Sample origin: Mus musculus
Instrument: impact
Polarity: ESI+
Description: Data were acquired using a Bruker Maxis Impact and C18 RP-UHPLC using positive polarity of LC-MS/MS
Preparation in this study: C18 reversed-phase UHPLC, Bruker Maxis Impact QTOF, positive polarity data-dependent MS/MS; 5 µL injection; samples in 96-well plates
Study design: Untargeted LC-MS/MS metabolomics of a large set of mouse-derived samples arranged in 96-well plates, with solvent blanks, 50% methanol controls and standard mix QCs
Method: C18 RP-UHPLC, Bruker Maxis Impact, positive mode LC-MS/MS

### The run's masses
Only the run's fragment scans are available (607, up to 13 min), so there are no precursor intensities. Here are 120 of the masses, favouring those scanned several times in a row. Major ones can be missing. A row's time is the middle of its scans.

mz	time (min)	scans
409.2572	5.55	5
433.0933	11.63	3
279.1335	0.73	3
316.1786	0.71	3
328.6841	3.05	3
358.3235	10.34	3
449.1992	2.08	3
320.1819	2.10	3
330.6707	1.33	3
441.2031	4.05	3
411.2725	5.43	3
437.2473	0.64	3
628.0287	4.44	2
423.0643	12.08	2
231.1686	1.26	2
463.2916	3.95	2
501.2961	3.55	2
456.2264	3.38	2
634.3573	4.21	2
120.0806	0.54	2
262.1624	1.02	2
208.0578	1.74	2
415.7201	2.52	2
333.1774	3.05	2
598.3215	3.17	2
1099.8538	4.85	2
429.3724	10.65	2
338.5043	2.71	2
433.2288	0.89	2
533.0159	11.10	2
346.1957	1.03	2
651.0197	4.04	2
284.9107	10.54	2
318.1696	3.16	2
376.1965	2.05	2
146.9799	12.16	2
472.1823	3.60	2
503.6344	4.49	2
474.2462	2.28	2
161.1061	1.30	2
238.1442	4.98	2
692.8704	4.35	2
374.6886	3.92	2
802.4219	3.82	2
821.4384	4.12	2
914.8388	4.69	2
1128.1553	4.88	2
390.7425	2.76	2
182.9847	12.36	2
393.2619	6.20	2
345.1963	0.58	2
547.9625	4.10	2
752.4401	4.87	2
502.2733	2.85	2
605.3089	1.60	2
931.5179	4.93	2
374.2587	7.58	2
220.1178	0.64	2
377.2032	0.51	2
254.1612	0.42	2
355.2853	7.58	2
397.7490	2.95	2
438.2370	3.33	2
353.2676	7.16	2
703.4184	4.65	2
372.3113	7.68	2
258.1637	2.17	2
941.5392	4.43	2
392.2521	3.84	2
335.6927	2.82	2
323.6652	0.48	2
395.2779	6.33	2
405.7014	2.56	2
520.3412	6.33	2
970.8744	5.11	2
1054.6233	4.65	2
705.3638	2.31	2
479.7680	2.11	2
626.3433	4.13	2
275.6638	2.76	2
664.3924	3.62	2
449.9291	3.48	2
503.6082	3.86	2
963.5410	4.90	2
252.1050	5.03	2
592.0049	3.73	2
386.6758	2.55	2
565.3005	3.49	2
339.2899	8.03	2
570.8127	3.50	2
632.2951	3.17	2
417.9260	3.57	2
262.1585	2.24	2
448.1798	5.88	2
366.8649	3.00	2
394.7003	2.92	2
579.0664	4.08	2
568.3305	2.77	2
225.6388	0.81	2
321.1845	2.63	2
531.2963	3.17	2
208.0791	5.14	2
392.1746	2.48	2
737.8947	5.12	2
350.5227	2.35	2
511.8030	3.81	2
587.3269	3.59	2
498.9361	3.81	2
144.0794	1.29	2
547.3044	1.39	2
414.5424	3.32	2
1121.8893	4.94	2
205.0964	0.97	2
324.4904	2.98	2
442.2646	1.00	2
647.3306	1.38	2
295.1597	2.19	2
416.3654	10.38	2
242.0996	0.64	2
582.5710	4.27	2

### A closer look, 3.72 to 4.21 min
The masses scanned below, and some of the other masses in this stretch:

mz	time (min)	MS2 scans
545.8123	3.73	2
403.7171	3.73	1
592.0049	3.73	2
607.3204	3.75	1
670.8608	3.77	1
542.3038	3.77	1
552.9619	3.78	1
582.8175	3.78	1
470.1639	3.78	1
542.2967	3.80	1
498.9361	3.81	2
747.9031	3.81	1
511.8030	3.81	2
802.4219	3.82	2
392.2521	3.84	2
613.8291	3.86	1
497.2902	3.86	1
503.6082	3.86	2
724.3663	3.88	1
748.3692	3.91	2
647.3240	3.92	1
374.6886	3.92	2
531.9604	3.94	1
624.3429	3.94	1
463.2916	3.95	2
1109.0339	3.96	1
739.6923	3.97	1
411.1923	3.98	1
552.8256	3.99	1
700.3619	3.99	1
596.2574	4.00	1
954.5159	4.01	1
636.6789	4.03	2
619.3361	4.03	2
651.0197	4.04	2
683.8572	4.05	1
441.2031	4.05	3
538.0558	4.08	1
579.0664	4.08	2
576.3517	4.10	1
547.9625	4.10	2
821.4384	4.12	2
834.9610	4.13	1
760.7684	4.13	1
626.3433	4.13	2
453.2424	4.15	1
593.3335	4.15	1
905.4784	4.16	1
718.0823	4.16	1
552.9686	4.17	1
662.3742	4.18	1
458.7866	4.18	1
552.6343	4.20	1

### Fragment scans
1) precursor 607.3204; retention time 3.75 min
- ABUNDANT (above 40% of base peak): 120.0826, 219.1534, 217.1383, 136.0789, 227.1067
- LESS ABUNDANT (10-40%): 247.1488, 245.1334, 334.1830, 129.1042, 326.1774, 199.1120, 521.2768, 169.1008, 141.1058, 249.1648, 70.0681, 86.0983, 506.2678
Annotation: By mass alone: 169.1008 C13H13+.

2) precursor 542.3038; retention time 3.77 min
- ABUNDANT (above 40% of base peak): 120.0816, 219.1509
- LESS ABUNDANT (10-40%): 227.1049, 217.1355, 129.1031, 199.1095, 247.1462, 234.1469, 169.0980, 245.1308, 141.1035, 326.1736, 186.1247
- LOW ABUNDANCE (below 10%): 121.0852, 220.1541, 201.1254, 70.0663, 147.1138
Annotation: By mass alone: 70.0663 C4H8N+.

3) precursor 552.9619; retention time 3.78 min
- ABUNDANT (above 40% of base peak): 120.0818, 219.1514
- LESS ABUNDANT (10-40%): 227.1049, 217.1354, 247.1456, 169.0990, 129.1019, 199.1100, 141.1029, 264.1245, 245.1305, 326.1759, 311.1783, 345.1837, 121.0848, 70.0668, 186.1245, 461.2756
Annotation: By mass alone: 141.1029 C7H13N2O+.

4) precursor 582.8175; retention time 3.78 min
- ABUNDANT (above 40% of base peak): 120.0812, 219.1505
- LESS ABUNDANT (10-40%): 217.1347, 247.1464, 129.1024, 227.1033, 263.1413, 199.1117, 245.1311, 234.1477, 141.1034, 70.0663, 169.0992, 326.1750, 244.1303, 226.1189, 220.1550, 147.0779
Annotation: By mass alone: 141.1034 C7H13N2O+, 70.0663 C4H8N+. Commonly read as 70.0663 (proline immonium), though other structures fit.

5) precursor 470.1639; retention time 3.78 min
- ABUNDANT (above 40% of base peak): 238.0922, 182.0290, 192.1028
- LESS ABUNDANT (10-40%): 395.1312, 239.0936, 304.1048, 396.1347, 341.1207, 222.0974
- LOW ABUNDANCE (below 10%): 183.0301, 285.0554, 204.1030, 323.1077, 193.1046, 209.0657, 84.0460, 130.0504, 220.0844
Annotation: Mass differences fit C2H5NO2 to 395.1312, C5H7NO3 to 341.1207. By mass alone: 130.0504 C5H8NO3+.

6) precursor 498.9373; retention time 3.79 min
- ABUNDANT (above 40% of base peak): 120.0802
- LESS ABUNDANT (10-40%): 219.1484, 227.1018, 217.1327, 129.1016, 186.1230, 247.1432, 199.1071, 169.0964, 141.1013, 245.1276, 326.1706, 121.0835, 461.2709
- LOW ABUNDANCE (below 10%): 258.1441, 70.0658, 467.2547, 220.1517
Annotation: By mass alone: 70.0658 C4H8N+.

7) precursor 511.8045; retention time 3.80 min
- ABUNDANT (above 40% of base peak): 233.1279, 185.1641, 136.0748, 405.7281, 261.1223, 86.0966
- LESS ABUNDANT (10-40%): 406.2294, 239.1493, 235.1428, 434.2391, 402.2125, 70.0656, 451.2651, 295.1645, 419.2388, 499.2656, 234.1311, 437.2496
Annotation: By mass alone: 86.0966 C5H12N+, 70.0656 C4H8N+. Commonly read as 86.0966 (leucine or isoleucine immonium), 70.0656 (proline immonium), though other structures fit.

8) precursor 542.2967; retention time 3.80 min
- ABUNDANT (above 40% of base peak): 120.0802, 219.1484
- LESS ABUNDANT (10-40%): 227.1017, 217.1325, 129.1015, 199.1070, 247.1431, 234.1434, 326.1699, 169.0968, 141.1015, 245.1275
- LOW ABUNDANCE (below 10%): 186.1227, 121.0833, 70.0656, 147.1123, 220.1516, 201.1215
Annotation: By mass alone: 147.1123 C6H15N2O2+, 70.0656 C4H8N+.

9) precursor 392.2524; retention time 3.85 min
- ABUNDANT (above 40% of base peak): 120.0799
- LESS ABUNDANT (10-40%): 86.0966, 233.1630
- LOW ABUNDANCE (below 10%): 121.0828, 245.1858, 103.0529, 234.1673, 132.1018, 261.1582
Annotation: Assigned product ions: 233.1630 C14H21N2O+, 86.0966 C5H12N+. Tentatively Phe-Leu-Ile, CCC(C)C(NC(=O)C(CC(C)C)NC(=O)C(N)Cc1ccccc1)C(=O)O or a related isomer (C21H33N3O4, [M+H]+). (p = 0.53) Class: Polypeptides.

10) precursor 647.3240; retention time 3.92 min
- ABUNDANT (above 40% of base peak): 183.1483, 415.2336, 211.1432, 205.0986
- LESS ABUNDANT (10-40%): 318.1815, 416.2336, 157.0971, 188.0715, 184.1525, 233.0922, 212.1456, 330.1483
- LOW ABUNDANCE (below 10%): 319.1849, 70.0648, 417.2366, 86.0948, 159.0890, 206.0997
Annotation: Assigned ions: 318.1815 C17H24N3O3+, 211.1432 C11H19N2O2+, 183.1483 C10H19N2O+, 157.0971 C7H13N2O2+. Ion C31H47N6O7S+, likely [M+H]+ of C31H46N6O7S; structure open. (p = 0.98)

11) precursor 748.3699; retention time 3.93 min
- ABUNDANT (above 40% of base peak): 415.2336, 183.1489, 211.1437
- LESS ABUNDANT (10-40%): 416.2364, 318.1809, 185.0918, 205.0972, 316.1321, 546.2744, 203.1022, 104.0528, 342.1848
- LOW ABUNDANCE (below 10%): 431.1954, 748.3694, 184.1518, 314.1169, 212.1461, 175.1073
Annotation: Assigned ions: 318.1809 C17H24N3O3+, 211.1437 C11H19N2O2+, 185.0918 C8H13N2O3+, 183.1489 C10H19N2O+. Tentatively CSCCC(NC(=O)C(NC(=O)C(N)C(C)O)C(C)O)C(=O)N1CCCC1C(=O)NC(CC(C)C)C(=O)NC(Cc1c[nH]c2ccccc12)C(=O)O or a related isomer (C35H53N7O9S, [M+H]+). (p = 0.56) Class: Carboxylic acids and derivatives.

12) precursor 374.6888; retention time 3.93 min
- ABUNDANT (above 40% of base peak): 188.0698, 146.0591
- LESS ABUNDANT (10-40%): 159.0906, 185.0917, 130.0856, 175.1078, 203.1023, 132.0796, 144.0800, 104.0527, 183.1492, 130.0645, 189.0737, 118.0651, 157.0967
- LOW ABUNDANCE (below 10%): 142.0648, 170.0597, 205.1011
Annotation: By mass alone: 142.0648 C10H8N+, 118.0651 C8H8N+.

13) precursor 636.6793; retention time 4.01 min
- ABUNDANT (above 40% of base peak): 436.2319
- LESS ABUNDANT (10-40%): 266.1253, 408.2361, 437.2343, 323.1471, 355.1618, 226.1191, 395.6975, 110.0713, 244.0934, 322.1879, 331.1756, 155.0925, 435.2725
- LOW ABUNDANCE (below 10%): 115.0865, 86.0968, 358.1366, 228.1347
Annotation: By mass alone: 115.0865 C5H11N2O+, 86.0968 C5H12N+.

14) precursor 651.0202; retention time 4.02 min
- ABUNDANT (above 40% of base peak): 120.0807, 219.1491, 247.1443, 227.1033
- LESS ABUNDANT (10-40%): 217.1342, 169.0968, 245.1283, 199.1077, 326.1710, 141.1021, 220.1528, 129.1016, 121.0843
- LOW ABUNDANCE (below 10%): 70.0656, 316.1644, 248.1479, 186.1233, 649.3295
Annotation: By mass alone: 70.0656 C4H8N+.

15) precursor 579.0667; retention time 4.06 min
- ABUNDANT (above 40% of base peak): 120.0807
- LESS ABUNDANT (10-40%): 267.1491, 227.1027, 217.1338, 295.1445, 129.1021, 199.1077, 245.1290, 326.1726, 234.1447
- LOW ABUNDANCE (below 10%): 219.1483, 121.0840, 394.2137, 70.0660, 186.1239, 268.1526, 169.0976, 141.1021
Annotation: By mass alone: 70.0660 C4H8N+.

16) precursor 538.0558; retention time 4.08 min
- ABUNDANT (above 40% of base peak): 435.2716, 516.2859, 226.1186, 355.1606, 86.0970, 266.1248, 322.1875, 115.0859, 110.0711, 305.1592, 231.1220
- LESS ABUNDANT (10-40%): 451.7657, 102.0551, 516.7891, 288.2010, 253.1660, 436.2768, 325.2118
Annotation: By mass alone: 115.0859 C5H11N2O+, 102.0551 C4H8NO2+, 86.0970 C5H12N+. Commonly read as 86.0970 (leucine or isoleucine immonium), though other structures fit.

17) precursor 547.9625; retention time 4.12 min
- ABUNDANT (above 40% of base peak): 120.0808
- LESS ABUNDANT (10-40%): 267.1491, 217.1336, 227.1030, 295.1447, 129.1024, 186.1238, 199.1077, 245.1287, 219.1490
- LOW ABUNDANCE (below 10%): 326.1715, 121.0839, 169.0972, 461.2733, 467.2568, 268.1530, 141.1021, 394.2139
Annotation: No confident match or formula.

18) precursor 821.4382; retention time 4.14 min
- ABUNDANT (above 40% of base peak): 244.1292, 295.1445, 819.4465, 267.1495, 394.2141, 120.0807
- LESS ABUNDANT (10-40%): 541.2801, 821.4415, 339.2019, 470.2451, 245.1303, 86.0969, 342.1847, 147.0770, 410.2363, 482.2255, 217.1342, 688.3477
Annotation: By mass alone: 86.0969 C5H12N+. Commonly read as 86.0969 (leucine or isoleucine immonium), though other structures fit.

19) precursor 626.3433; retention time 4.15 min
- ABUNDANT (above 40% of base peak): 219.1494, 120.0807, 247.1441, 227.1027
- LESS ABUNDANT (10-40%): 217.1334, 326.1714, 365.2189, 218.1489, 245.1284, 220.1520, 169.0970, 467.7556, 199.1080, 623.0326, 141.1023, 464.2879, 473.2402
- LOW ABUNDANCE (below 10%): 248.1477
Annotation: Mass differences fit C6H10O5 to 464.2879.

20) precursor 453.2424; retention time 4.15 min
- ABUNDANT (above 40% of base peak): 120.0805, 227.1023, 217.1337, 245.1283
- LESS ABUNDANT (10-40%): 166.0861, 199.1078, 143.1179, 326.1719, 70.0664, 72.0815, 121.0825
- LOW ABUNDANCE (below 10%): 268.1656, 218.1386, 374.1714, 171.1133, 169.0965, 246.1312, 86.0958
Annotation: By mass alone: 86.0958 C5H12N+, 72.0815 C4H10N+. Ranked ion formulas (unconfirmed): C23H37N2O5S+ 0.17.

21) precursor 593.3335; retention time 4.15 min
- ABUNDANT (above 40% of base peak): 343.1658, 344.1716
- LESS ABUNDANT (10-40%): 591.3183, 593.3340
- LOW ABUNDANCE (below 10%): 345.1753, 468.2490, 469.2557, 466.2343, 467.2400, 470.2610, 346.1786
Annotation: Assigned ions: 469.2557 C28H37O6+, 468.2490 C26H34N3O5+, 343.1658 C19H23N2O4+. Ion C33H45N4O6+, likely [M+H]+ of C33H44N4O6; structure open. (p = 0.87). Class: Tetrapyrroles and derivatives.
Ranked candidates for C33H44N4O6 [M+H]+: CCC1=C(C)C(=O)NC1CC1=NC(=Cc2[nH]c(CC3NC(=O)C(CC)C3C)c(C)c2CCC(=O)O)C(CCC(=O)O)=C1C (in silico) 0.12; CCC=C(C)C(Cc1[nH]c(C=C2N=C(CC3NC(=O)C(C)=C3CC)C(C)=C2CCC(=O)O)c(CCC(=O)O)c1C)NC=O 0.04; not listed 0.84

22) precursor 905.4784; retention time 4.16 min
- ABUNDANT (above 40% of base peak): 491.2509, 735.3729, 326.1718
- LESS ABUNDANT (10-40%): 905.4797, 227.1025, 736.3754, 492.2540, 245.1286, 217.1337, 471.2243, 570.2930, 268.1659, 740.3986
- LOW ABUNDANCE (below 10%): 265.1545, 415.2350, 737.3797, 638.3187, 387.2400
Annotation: Peaks explained: 268.1659 C13H22N3O3+, 265.1545 C14H21N2O3+, 245.1286 C14H17N2O2+, 217.1337 C13H17N2O+. Likely CC(NC(=O)C(N)C(C)C)C(=O)N1CCCC1C(=O)NC(Cc1ccccc1)C(=O)N1CCCC1C(=O)NC(CCC(=O)O)C(=O)NC(C(=O)NC(Cc1ccccc1)C(=O)O)C(C)C or a close isomer (C46H64N8O11, [M+H]+). (p = 0.78) Class: Carboxylic acids and derivatives.

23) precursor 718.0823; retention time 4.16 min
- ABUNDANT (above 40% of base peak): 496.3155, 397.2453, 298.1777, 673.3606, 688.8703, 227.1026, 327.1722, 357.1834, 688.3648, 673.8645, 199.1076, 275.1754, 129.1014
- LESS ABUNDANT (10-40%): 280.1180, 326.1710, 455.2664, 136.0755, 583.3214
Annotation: Unassigned.

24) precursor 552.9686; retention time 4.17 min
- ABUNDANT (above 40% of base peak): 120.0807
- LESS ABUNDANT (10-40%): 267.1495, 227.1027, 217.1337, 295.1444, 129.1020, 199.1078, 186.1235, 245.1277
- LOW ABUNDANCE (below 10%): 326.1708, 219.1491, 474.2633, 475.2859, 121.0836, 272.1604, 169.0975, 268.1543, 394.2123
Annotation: Not annotated.

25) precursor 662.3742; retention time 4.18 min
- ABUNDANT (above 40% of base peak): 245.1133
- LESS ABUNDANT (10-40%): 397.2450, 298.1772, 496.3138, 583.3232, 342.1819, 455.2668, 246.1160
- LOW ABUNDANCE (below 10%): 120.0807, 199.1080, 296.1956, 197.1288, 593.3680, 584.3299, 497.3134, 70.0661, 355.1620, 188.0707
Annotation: By mass alone: 70.0661 C4H8N+.

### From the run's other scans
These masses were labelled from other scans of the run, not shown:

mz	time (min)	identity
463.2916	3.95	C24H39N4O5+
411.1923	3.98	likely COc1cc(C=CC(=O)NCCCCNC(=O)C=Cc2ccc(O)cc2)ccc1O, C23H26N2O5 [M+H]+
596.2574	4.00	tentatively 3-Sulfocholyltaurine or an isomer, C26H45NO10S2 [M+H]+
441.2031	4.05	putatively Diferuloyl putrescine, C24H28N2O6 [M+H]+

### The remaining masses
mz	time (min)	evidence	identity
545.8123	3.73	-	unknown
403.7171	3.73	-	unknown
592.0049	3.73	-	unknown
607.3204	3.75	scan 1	unknown
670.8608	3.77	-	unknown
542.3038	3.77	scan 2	unknown
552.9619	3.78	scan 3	unknown
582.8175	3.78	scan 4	unknown
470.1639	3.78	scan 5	unknown
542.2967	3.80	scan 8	unknown
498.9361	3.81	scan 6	unknown
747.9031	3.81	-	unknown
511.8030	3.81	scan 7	unknown
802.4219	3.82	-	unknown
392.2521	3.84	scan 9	tentatively Phe-Leu-Ile or an isomer, C21H33N3O4 [M+H]+
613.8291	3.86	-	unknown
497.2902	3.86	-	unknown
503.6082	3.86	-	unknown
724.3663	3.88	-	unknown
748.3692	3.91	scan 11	tentatively CSCCC(NC(=O)C(NC(=O)C(N)C(C)O)C(C)O)C(=O)N1CCCC1C(=O)NC(CC(C)C)C(=O)NC(Cc1c[nH]c2ccccc12)C(=O)O or an isomer, C35H53N7O9S [M+H]+
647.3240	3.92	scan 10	probably C31H46N6O7S [M+H]+
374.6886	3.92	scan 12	unknown
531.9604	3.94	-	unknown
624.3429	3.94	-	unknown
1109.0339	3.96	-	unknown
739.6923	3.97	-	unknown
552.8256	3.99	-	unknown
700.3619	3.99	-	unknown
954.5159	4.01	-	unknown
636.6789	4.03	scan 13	unknown
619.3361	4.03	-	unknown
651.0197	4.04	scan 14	unknown
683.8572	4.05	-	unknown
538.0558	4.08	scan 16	unknown
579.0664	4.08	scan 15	unknown
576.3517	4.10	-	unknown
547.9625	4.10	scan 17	unknown
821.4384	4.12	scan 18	unknown
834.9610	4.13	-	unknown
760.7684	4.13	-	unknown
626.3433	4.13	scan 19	unknown
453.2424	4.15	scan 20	unknown
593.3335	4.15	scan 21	probably C33H44N4O6 [M+H]+
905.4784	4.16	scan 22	likely CC(NC(=O)C(N)C(C)C)C(=O)N1CCCC1C(=O)NC(Cc1ccccc1)C(=O)N1CCCC1C(=O)NC(CCC(=O)O)C(=O)NC(C(=O)NC(Cc1ccccc1)C(=O)O)C(C)C or an isomer, C46H64N8O11 [M+H]+
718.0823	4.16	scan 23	unknown
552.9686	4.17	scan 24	unknown
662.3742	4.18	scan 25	unknown
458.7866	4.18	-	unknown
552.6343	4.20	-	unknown